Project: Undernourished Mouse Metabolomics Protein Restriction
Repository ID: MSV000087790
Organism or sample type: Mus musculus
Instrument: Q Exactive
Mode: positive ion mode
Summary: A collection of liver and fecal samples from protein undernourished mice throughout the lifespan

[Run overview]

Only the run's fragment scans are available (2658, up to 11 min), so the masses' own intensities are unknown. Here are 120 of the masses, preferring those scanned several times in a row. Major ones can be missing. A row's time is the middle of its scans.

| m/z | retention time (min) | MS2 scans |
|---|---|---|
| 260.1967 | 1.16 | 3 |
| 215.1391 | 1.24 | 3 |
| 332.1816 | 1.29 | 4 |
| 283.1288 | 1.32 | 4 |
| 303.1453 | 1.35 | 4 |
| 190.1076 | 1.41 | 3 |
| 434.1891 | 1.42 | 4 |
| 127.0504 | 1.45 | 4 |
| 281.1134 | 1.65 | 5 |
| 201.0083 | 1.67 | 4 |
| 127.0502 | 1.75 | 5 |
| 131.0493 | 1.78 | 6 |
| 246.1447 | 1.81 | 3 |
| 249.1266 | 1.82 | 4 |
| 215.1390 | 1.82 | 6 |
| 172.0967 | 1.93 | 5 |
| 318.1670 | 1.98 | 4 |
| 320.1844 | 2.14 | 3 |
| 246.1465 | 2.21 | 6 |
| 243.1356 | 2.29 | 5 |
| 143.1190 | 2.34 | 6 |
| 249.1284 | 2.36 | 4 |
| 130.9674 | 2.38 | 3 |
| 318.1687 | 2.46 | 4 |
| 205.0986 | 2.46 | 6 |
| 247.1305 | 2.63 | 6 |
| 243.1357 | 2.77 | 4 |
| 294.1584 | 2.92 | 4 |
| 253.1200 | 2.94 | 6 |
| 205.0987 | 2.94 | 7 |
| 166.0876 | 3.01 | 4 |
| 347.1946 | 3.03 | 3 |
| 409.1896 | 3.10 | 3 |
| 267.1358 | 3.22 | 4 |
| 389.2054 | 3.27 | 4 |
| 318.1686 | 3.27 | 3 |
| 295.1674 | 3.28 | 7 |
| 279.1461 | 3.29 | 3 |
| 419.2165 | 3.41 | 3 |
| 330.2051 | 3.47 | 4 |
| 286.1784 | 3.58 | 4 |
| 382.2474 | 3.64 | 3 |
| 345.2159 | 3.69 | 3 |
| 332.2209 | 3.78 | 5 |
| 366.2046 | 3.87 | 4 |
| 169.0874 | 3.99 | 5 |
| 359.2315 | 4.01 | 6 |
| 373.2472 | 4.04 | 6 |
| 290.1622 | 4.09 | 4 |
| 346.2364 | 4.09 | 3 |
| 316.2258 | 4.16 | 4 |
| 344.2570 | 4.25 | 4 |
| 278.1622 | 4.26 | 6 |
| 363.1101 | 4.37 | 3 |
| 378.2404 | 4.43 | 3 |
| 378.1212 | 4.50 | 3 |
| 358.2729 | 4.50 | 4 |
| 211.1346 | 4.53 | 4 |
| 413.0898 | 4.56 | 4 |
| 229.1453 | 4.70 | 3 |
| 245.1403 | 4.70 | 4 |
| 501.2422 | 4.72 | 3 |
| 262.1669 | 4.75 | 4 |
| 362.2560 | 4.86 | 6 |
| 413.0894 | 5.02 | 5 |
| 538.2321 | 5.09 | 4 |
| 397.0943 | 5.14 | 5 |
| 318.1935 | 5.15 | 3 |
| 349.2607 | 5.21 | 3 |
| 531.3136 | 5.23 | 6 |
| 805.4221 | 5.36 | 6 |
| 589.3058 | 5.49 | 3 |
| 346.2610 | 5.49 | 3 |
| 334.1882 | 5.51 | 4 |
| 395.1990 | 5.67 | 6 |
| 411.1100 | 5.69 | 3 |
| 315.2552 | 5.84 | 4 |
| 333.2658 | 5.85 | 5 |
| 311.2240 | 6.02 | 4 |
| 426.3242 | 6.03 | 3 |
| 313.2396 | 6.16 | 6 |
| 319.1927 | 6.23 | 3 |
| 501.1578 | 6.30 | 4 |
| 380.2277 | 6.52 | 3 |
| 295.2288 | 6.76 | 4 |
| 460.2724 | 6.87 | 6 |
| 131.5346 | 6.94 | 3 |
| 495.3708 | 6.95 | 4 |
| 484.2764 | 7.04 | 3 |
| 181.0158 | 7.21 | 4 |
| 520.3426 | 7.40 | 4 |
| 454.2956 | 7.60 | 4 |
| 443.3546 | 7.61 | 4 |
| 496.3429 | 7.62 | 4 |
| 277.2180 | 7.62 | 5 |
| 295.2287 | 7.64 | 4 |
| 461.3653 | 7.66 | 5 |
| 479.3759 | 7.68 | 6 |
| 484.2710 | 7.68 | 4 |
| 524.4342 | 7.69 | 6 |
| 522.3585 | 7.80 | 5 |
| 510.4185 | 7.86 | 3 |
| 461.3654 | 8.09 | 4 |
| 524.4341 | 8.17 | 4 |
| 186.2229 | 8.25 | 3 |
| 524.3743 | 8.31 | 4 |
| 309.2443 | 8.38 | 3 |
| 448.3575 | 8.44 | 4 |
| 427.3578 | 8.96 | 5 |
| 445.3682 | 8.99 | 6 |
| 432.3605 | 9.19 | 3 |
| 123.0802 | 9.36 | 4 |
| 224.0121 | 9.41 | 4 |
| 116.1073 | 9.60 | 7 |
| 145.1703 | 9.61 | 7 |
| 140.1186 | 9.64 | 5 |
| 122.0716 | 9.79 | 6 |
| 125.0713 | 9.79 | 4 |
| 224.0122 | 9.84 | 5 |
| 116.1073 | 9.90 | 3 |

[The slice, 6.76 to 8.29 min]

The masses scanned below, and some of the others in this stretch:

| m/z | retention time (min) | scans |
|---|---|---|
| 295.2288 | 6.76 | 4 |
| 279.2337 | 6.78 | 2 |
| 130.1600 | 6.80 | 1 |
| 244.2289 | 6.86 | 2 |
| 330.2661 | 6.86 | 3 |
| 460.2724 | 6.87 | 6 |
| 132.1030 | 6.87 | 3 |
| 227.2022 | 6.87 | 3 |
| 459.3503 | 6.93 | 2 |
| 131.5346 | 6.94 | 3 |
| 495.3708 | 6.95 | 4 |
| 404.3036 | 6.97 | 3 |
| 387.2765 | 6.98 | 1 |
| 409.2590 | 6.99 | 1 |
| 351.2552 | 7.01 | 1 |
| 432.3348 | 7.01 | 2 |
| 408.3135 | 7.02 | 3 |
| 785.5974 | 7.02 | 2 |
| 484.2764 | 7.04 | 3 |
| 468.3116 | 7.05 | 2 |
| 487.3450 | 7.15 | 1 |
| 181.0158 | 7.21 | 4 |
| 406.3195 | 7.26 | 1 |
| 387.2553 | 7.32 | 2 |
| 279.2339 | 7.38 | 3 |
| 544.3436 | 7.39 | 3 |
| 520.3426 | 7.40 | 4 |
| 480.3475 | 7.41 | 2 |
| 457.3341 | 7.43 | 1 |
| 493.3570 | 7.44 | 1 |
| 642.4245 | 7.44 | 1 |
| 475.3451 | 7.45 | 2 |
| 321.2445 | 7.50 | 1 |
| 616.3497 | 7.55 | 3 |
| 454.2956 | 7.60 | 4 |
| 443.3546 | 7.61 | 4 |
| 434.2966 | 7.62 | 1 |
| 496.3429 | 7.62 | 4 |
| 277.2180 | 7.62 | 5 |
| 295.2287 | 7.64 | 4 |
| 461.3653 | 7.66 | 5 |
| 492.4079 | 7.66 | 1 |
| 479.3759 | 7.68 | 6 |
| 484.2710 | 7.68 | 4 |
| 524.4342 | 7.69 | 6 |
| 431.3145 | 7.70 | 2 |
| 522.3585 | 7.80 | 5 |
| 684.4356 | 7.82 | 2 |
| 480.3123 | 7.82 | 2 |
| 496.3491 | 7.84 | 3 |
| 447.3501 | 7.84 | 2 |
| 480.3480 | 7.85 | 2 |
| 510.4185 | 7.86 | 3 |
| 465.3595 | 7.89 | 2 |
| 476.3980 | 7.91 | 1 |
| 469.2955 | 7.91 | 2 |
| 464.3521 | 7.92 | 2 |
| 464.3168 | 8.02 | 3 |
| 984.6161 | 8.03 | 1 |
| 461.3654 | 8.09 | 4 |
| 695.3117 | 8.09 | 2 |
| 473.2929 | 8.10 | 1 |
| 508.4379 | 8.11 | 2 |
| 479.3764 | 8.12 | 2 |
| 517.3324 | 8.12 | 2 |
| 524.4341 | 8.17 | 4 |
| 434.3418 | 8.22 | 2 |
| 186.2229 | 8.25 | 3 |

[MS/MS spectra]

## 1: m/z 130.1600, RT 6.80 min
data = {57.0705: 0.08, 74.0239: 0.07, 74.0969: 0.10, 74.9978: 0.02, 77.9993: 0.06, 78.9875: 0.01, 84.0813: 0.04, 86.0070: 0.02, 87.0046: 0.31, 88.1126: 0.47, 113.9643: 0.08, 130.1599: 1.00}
Ion formula C8H20N+; adduct and structure open. Estimated probability 1.00.

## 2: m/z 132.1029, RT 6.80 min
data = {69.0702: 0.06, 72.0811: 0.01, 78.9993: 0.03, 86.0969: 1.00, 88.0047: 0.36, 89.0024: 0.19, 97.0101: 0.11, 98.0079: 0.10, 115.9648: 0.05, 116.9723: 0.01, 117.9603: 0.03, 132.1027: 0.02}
C6H14NO2+; most likely C6H13NO2 as [M+H]+. No structure assigned. Estimated probability 1.00. Likely class: Carboxylic acids and derivatives.
Structure candidates for C6H13NO2 [M+H]+, most likely first:
  Leucine, CC(C)CC(N)C(=O)O, p=0.13
  Isoleucine, CCC(C)C(N)C(=O)O, p=0.06
  Norleucine, CCCCC(N)C(=O)O, p=0.04
  other, p=0.77

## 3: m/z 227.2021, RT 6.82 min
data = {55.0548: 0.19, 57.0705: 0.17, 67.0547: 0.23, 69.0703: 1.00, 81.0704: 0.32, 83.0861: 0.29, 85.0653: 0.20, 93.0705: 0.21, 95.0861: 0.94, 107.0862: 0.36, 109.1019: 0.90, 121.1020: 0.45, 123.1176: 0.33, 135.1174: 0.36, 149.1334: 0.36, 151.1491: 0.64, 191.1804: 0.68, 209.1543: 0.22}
Ion formula C14H27O2+; adduct and structure open. Estimated probability 1.00.

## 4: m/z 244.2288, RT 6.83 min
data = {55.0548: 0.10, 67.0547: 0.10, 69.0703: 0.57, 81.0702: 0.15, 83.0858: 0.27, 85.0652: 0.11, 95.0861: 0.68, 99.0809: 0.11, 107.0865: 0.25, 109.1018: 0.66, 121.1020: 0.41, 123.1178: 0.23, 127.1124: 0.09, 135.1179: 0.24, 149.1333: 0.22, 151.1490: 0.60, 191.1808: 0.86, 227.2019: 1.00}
Ion formula C14H30NO2+; adduct and structure open. Estimated probability 1.00.

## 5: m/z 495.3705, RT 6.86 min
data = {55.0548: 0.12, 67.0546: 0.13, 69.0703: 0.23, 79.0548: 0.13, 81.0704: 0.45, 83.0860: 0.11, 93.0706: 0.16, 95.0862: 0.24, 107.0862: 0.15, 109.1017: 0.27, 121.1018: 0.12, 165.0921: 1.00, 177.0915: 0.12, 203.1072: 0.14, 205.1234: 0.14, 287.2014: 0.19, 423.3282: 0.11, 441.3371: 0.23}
C29H51O6+; most likely C29H50O6 as [M+H]+. No structure assigned. Estimated probability 0.92.

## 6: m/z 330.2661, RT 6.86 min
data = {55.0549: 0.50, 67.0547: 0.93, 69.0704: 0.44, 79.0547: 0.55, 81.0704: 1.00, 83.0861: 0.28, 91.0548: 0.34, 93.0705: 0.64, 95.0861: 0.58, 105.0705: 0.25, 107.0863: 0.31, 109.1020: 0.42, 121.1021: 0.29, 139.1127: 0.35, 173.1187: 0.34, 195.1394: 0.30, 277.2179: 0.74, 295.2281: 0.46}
C18H36NO4+; most likely C18H32O4 as [M+NH4]+. No structure assigned. Estimated probability 0.98.

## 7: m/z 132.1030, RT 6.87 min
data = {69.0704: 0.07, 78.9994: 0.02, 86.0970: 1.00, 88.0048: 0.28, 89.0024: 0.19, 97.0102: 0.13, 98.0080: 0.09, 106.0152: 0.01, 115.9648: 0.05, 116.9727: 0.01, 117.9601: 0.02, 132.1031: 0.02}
C6H14NO2+; most likely C6H13NO2 as [M+H]+. No structure assigned. Estimated probability 1.00. Likely class: Carboxylic acids and derivatives.
Structure candidates for C6H13NO2 [M+H]+, most likely first:
  Leucine, CC(C)CC(N)C(=O)O, p=0.13
  Isoleucine, CCC(C)C(N)C(=O)O, p=0.06
  Norleucine, CCCCC(N)C(=O)O, p=0.04
  other, p=0.77

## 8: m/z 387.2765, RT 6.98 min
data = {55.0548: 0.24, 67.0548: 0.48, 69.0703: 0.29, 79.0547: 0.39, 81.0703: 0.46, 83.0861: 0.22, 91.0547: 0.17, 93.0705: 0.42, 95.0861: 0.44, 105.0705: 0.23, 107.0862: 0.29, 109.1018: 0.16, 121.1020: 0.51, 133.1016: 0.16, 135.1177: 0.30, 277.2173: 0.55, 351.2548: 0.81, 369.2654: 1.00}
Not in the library, but it fragments like Acaranoic acid (CCCCCCCCCCC1CC(C(=O)O)C(C)C(=O)O1) offset by +88.0524 = +C4H8O2. (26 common, 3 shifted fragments) So [M+H]+ of C21H38O6. The scaffold is a hypothesis.

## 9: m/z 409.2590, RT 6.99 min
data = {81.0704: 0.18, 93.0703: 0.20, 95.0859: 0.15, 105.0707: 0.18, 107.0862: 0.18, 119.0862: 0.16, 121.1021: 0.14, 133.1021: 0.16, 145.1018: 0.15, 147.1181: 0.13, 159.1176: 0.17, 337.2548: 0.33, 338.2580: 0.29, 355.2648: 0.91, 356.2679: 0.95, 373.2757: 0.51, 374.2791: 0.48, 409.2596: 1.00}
Elutes with scan 8, and the two masses fit one molecule, C21H38O6, as [M+H]+ there and [M+Na]+ here. So this ion is probably C21H38NaO6+.

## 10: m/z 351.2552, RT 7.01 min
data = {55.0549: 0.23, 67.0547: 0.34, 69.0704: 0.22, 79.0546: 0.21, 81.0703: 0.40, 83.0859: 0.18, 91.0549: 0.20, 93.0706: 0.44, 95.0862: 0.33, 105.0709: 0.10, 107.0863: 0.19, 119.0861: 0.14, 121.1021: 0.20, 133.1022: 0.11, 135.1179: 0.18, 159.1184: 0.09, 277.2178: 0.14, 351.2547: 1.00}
Appears at about the same time as scan 8, and together they fit one molecule, C21H38O6, as [M+H]+ there and [M+H-2H2O]+ here. So this ion is probably C21H35O4+.

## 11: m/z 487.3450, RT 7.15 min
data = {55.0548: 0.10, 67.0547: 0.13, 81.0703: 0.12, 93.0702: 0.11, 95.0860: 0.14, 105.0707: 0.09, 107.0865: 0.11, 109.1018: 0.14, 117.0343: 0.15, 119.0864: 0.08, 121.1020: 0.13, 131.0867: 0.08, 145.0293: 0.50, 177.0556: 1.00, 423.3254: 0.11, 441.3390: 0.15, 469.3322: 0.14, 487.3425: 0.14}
Ion formula C30H47O5+; adduct and structure open. Estimated probability 0.99.

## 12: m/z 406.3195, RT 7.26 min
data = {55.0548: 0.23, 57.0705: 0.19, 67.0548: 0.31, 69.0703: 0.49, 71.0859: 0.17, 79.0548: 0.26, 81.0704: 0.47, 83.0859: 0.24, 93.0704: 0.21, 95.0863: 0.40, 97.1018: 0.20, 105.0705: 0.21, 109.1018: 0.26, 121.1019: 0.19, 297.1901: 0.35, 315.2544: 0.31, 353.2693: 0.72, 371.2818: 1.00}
Best ion formula, uncertain: C21H44NO6+. Estimated probability 0.54.

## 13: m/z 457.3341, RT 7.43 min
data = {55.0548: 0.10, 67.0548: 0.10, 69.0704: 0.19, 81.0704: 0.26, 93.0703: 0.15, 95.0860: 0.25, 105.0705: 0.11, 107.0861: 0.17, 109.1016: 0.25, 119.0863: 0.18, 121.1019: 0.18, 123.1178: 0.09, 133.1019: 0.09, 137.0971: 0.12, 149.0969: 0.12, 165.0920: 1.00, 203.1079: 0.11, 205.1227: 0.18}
Ion formula C29H45O4+; adduct and structure open. Estimated probability 1.00. Likely class: Prenol lipids.

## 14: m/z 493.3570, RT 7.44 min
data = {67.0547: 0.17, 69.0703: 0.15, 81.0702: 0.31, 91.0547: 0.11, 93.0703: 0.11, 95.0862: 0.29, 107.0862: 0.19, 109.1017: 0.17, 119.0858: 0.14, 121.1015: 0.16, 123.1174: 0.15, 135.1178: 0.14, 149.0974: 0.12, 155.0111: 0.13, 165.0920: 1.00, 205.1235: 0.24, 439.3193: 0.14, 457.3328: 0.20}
C29H49O6+; most likely C29H48O6 as [M+H]+. No structure assigned. Estimated probability 0.90. Likely class: Prenol lipids.

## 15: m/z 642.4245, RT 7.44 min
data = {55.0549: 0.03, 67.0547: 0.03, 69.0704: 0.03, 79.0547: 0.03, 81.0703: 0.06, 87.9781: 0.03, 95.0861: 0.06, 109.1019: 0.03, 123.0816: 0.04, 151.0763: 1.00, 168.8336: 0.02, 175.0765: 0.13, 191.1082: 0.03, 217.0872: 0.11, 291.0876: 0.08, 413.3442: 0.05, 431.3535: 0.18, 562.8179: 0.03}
C34H60NO10+; most likely C34H56O10 as [M+NH4]+. No structure assigned. Estimated probability 0.93. Likely class: Prenol lipids.

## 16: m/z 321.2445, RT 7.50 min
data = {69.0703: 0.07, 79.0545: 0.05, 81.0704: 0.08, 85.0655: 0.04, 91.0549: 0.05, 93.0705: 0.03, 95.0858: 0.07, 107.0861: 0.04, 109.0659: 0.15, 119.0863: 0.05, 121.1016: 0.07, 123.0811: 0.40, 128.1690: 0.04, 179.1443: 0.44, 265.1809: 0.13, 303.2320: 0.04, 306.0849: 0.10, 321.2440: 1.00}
Ion formula C20H33O3+; adduct and structure open. Estimated probability 1.00.

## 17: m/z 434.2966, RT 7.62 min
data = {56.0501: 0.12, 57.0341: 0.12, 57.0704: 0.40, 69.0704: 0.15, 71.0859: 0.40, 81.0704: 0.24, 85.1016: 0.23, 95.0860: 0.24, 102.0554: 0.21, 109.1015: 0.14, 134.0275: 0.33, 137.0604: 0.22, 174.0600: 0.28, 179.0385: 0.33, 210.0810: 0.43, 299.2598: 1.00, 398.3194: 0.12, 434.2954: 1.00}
C22H44NO5S+; most likely C22H43NO5S as [M+H]+. No structure assigned. Estimated probability 0.87. Likely class: Carboxylic acids and derivatives.

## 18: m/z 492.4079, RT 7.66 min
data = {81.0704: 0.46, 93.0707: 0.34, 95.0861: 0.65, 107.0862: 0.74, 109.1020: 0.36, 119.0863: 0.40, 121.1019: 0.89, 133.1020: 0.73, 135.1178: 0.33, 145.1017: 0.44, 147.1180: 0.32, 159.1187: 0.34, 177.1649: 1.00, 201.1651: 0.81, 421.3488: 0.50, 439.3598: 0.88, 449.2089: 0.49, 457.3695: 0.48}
Best ion formula, uncertain: C30H54NO4+. Estimated probability 0.80.

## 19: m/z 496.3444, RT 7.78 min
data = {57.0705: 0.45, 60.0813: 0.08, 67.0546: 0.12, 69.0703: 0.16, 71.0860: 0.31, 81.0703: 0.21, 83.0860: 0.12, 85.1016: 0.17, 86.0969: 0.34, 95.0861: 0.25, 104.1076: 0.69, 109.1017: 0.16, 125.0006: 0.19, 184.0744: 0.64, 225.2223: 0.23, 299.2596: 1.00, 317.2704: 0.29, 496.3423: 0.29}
lysophosphatidylcholine; LPC 16:0; C24H50NO7P; [M+H]+.

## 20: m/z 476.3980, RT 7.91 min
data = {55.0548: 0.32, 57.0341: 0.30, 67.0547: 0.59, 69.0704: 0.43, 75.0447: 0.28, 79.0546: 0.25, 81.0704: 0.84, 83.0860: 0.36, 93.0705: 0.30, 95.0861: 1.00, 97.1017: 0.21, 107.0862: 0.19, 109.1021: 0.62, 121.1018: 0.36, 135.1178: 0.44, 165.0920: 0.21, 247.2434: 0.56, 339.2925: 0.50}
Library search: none. Candidate ion formulas, none certain: C26H54NO6+, score 0.79. Top candidate: [M+NH4]+ of C26H50O6. Small ions: 135.1178 C10H15+, 109.1021 C8H13+, 95.0861 C7H11+, 81.0704 C6H9+, 67.0547 C5H7+.

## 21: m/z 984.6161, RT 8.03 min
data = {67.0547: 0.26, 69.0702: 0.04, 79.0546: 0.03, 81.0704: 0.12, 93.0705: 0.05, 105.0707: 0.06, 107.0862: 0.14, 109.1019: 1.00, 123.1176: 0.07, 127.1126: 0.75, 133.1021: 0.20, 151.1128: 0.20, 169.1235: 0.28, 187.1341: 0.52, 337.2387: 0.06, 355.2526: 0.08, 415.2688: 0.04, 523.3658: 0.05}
C48H90NO19+; most likely C48H86O19 as [M+NH4]+. No structure assigned. Estimated probability 0.97.
Structure candidates for C48H86O19 [M+NH4]+, most likely first:
  Halymecin B, CCCCCC(O)CC(CC(=O)OC(CCCCC)CC(O)CC(=O)OC(CCCCC)CC(CC(=O)OC(CCCCC)CC(O)CC(=O)O)OC(C)=O)OC1OC(CO)C(O)C(O)C1O, p=0.17
  CCCCCC(CC(CC(=O)OC(CCCCC)CC(O)CC(=O)OC(CCCCC)CC(O)CC(=O)OC(CCCCC)CC(O)CC(=O)O)OC1OC(CO)C(O)C(O)C1O)OC(C)=O (in silico), p=0.05
  other, p=0.78

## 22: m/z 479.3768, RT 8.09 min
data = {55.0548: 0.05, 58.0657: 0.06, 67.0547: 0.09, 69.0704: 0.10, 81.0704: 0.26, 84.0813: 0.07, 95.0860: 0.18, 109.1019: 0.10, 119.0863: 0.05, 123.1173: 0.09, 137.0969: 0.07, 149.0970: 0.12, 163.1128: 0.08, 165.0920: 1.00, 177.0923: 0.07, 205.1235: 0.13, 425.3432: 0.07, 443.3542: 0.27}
[M+H]+ of C29H50O5; a weak lead is Cc1c(C)c2c(c(C)c1O)CCC(C)(CCCC(C)CCCC(C)(O)CCC(O)C(C)(C)O)O2 or something close to it. Estimated probability 0.51. Likely class: Prenol lipids.
Structure candidates for C29H50O5 [M+H]+, most likely first:
  Cc1c(C)c2c(c(C)c1O)CCC(C)(CCCC(C)CCCC(C)(O)CCC(O)C(C)(C)O)O2, p=0.12
  CCC(O)C(O)CCC(C)(O)CCCC(C)CCCC1(C)CCc2c(C)c(O)c(C)c(C)c2O1, p=0.06
  Cc1c(C)c2c(c(C)c1O)CCC(C)(CCCC(CO)CCCC(CO)CCCC(C)CO)O2, p=0.04
  other, p=0.78

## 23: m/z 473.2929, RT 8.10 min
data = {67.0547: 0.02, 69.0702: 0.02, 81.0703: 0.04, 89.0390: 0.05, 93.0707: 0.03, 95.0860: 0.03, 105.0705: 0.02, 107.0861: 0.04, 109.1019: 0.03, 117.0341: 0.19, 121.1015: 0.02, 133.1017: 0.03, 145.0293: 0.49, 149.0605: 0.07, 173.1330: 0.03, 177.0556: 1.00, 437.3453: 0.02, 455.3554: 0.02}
Ion formula C28H41O6+; adduct and structure open. Estimated probability 0.99.

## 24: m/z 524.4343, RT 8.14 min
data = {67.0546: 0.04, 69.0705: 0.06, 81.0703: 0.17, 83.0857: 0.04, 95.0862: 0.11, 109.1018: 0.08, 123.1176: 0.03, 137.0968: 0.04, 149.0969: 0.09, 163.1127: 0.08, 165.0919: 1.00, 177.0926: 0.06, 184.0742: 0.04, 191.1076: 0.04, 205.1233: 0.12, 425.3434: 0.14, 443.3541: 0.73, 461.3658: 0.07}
C31H58NO5+; most likely C31H54O5 as [M+NH4]+. No structure assigned. Estimated probability 0.88. Likely class: Prenol lipids.

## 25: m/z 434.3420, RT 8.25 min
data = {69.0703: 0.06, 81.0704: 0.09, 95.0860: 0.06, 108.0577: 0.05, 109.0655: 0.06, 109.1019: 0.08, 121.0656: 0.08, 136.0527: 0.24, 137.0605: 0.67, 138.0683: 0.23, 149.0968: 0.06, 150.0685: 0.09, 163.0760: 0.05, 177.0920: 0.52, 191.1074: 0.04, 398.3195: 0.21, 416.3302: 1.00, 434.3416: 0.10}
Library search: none. Candidate ion formulas, none certain: C25H44N3O3+, score 0.70. Top candidate: [M+H]+ of C25H43N3O3. Precursor loses H2O to 416.3302, 2 H2O to 398.3195. Small ions: 109.1019 C8H13+, 95.0860 C7H11+, 81.0704 C6H9+, 69.0703 C5H9+.

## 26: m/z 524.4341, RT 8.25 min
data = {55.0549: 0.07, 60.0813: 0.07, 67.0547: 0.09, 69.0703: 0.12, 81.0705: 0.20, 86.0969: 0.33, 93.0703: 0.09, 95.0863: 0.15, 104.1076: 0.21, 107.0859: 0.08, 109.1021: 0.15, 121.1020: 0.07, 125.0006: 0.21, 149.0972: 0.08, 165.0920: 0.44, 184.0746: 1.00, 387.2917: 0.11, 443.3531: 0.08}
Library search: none. Formula: undetermined. Small ions: 109.1021 C8H13+, 104.1076 C5H14NO+, 95.0863 C7H11+, 86.0969 C5H12N+, 81.0705 C6H9+.

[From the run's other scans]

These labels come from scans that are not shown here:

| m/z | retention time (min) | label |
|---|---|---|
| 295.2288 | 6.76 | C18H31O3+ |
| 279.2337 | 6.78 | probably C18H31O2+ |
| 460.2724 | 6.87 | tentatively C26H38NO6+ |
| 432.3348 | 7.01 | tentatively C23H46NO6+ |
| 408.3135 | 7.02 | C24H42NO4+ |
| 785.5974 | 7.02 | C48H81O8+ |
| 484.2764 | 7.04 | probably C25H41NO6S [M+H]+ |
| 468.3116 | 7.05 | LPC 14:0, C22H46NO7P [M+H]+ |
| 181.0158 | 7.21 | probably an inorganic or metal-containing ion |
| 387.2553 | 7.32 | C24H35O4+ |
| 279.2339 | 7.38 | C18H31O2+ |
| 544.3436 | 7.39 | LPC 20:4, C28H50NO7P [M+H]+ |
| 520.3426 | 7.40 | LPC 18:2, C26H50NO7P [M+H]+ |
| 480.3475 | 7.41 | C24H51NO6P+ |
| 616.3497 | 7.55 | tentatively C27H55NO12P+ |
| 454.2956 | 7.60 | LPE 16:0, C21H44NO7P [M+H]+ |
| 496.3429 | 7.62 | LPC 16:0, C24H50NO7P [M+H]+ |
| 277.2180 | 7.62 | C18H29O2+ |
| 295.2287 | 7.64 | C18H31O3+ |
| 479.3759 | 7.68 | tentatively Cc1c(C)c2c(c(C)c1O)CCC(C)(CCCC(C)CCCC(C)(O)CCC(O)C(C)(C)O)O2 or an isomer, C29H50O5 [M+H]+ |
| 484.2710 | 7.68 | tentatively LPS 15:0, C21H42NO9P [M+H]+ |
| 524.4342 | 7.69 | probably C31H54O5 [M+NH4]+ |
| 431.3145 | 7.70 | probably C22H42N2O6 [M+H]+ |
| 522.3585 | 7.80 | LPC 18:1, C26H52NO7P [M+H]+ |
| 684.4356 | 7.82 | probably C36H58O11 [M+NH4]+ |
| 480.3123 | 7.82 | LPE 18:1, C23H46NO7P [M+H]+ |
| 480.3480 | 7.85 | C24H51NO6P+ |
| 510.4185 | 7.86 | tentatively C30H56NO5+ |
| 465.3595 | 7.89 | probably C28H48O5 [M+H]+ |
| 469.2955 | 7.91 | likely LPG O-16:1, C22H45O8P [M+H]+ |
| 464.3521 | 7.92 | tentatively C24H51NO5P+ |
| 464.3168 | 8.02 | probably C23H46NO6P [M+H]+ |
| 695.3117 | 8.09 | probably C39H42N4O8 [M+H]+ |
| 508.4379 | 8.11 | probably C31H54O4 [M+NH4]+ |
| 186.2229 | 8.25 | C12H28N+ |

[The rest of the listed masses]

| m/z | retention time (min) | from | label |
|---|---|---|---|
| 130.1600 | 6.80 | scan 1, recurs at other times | C8H20N+ (perhaps background, or a peak's tail) |
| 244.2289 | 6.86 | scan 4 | C14H30NO2+ |
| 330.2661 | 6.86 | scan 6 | probably C18H32O4 [M+NH4]+ |
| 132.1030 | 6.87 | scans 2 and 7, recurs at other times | probably C6H13NO2 [M+H]+ (perhaps background, or a peak's tail) |
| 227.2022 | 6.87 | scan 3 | C14H27O2+ |
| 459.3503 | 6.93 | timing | probably [M+H-2H2O]+ of the molecule that gives 495.3708 (C29H50O6) |
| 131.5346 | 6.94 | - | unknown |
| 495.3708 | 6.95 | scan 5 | probably C29H50O6 [M+H]+ |
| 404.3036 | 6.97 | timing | probably [M+NH4]+ of the molecule that gives 387.2765 (C21H38O6) |
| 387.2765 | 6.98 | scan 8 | probably C21H38O6 [M+H]+ |
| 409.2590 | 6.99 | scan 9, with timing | probably [M+Na]+ of the molecule that gives 387.2765 (C21H38O6) |
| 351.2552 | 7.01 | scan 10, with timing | probably [M+H-2H2O]+ of the molecule that gives 387.2765 (C21H38O6) |
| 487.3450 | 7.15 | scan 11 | C30H47O5+ |
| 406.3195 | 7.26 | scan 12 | tentatively C21H44NO6+ |
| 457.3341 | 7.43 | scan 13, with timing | probably [M+H-2H2O]+ of the molecule that gives 493.3570 (C29H48O6) |
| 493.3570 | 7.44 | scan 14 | probably C29H48O6 [M+H]+ |
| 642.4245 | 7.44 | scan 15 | probably C34H56O10 [M+NH4]+ |
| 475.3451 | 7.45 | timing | probably [M+H-H2O]+ of the molecule that gives 493.3570 (C29H48O6) |
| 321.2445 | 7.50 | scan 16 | C20H33O3+ |
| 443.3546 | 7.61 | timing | probably [M+H-2H2O]+ of the molecule that gives 479.3759 (C29H50O5) |
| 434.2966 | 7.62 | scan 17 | probably C22H43NO5S [M+H]+ |
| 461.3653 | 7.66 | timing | probably [M+H-H2O]+ of the molecule that gives 479.3759 (C29H50O5) |
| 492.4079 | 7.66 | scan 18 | tentatively C30H54NO4+ |
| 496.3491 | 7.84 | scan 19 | LPC 16:0, C24H50NO7P [M+H]+ |
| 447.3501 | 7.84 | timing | probably [M+H-H2O]+ of the molecule that gives 465.3595 (C28H48O5) |
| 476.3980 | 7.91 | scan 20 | unknown |
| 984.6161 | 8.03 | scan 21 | probably C48H86O19 [M+NH4]+ |
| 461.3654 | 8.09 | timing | probably [M+H-H2O]+ of the molecule that gives 479.3764 (C29H50O5) |
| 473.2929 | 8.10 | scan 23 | C28H41O6+ |
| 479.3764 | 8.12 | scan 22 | tentatively Cc1c(C)c2c(c(C)c1O)CCC(C)(CCCC(C)CCCC(C)(O)CCC(O)C(C)(C)O)O2 or an isomer, C29H50O5 [M+H]+ |
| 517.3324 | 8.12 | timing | probably [M+K]+ of the molecule that gives 479.3764 (C29H50O5) |
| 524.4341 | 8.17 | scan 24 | probably C31H54O5 [M+NH4]+ |
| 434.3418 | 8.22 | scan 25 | unknown |

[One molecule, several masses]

- At 6.95 min, 2 masses probably come from one molecule, C29H50O6: 495.3708 [M+H]+ and 459.3503 [M+H-2H2O]+.
- At 6.98 min, 4 masses probably come from one molecule, C21H38O6: 387.2765 [M+H]+, 409.2590 [M+Na]+, 404.3036 [M+NH4]+ and 351.2552 [M+H-2H2O]+.
- At 7.44 min, 3 masses probably come from one molecule, C29H48O6: 493.3570 [M+H]+, 475.3451 [M+H-H2O]+ and 457.3341 [M+H-2H2O]+.
- At 7.68 min, 3 masses probably come from one molecule, tentatively Cc1c(C)c2c(c(C)c1O)CCC(C)(CCCC(C)CCCC(C)(O)CCC(O)C(C)(C)O)O2 or an isomer (C29H50O5): 479.3759 [M+H]+, 461.3653 [M+H-H2O]+ and 443.3546 [M+H-2H2O]+.
- At 7.89 min, 2 masses probably come from one molecule, C28H48O5: 465.3595 [M+H]+ and 447.3501 [M+H-H2O]+.
- At 8.12 min, 3 masses probably come from one molecule, tentatively Cc1c(C)c2c(c(C)c1O)CCC(C)(CCCC(C)CCCC(C)(O)CCC(O)C(C)(C)O)O2 or an isomer (C29H50O5): 479.3764 [M+H]+, 517.3324 [M+K]+ and 461.3654 [M+H-H2O]+.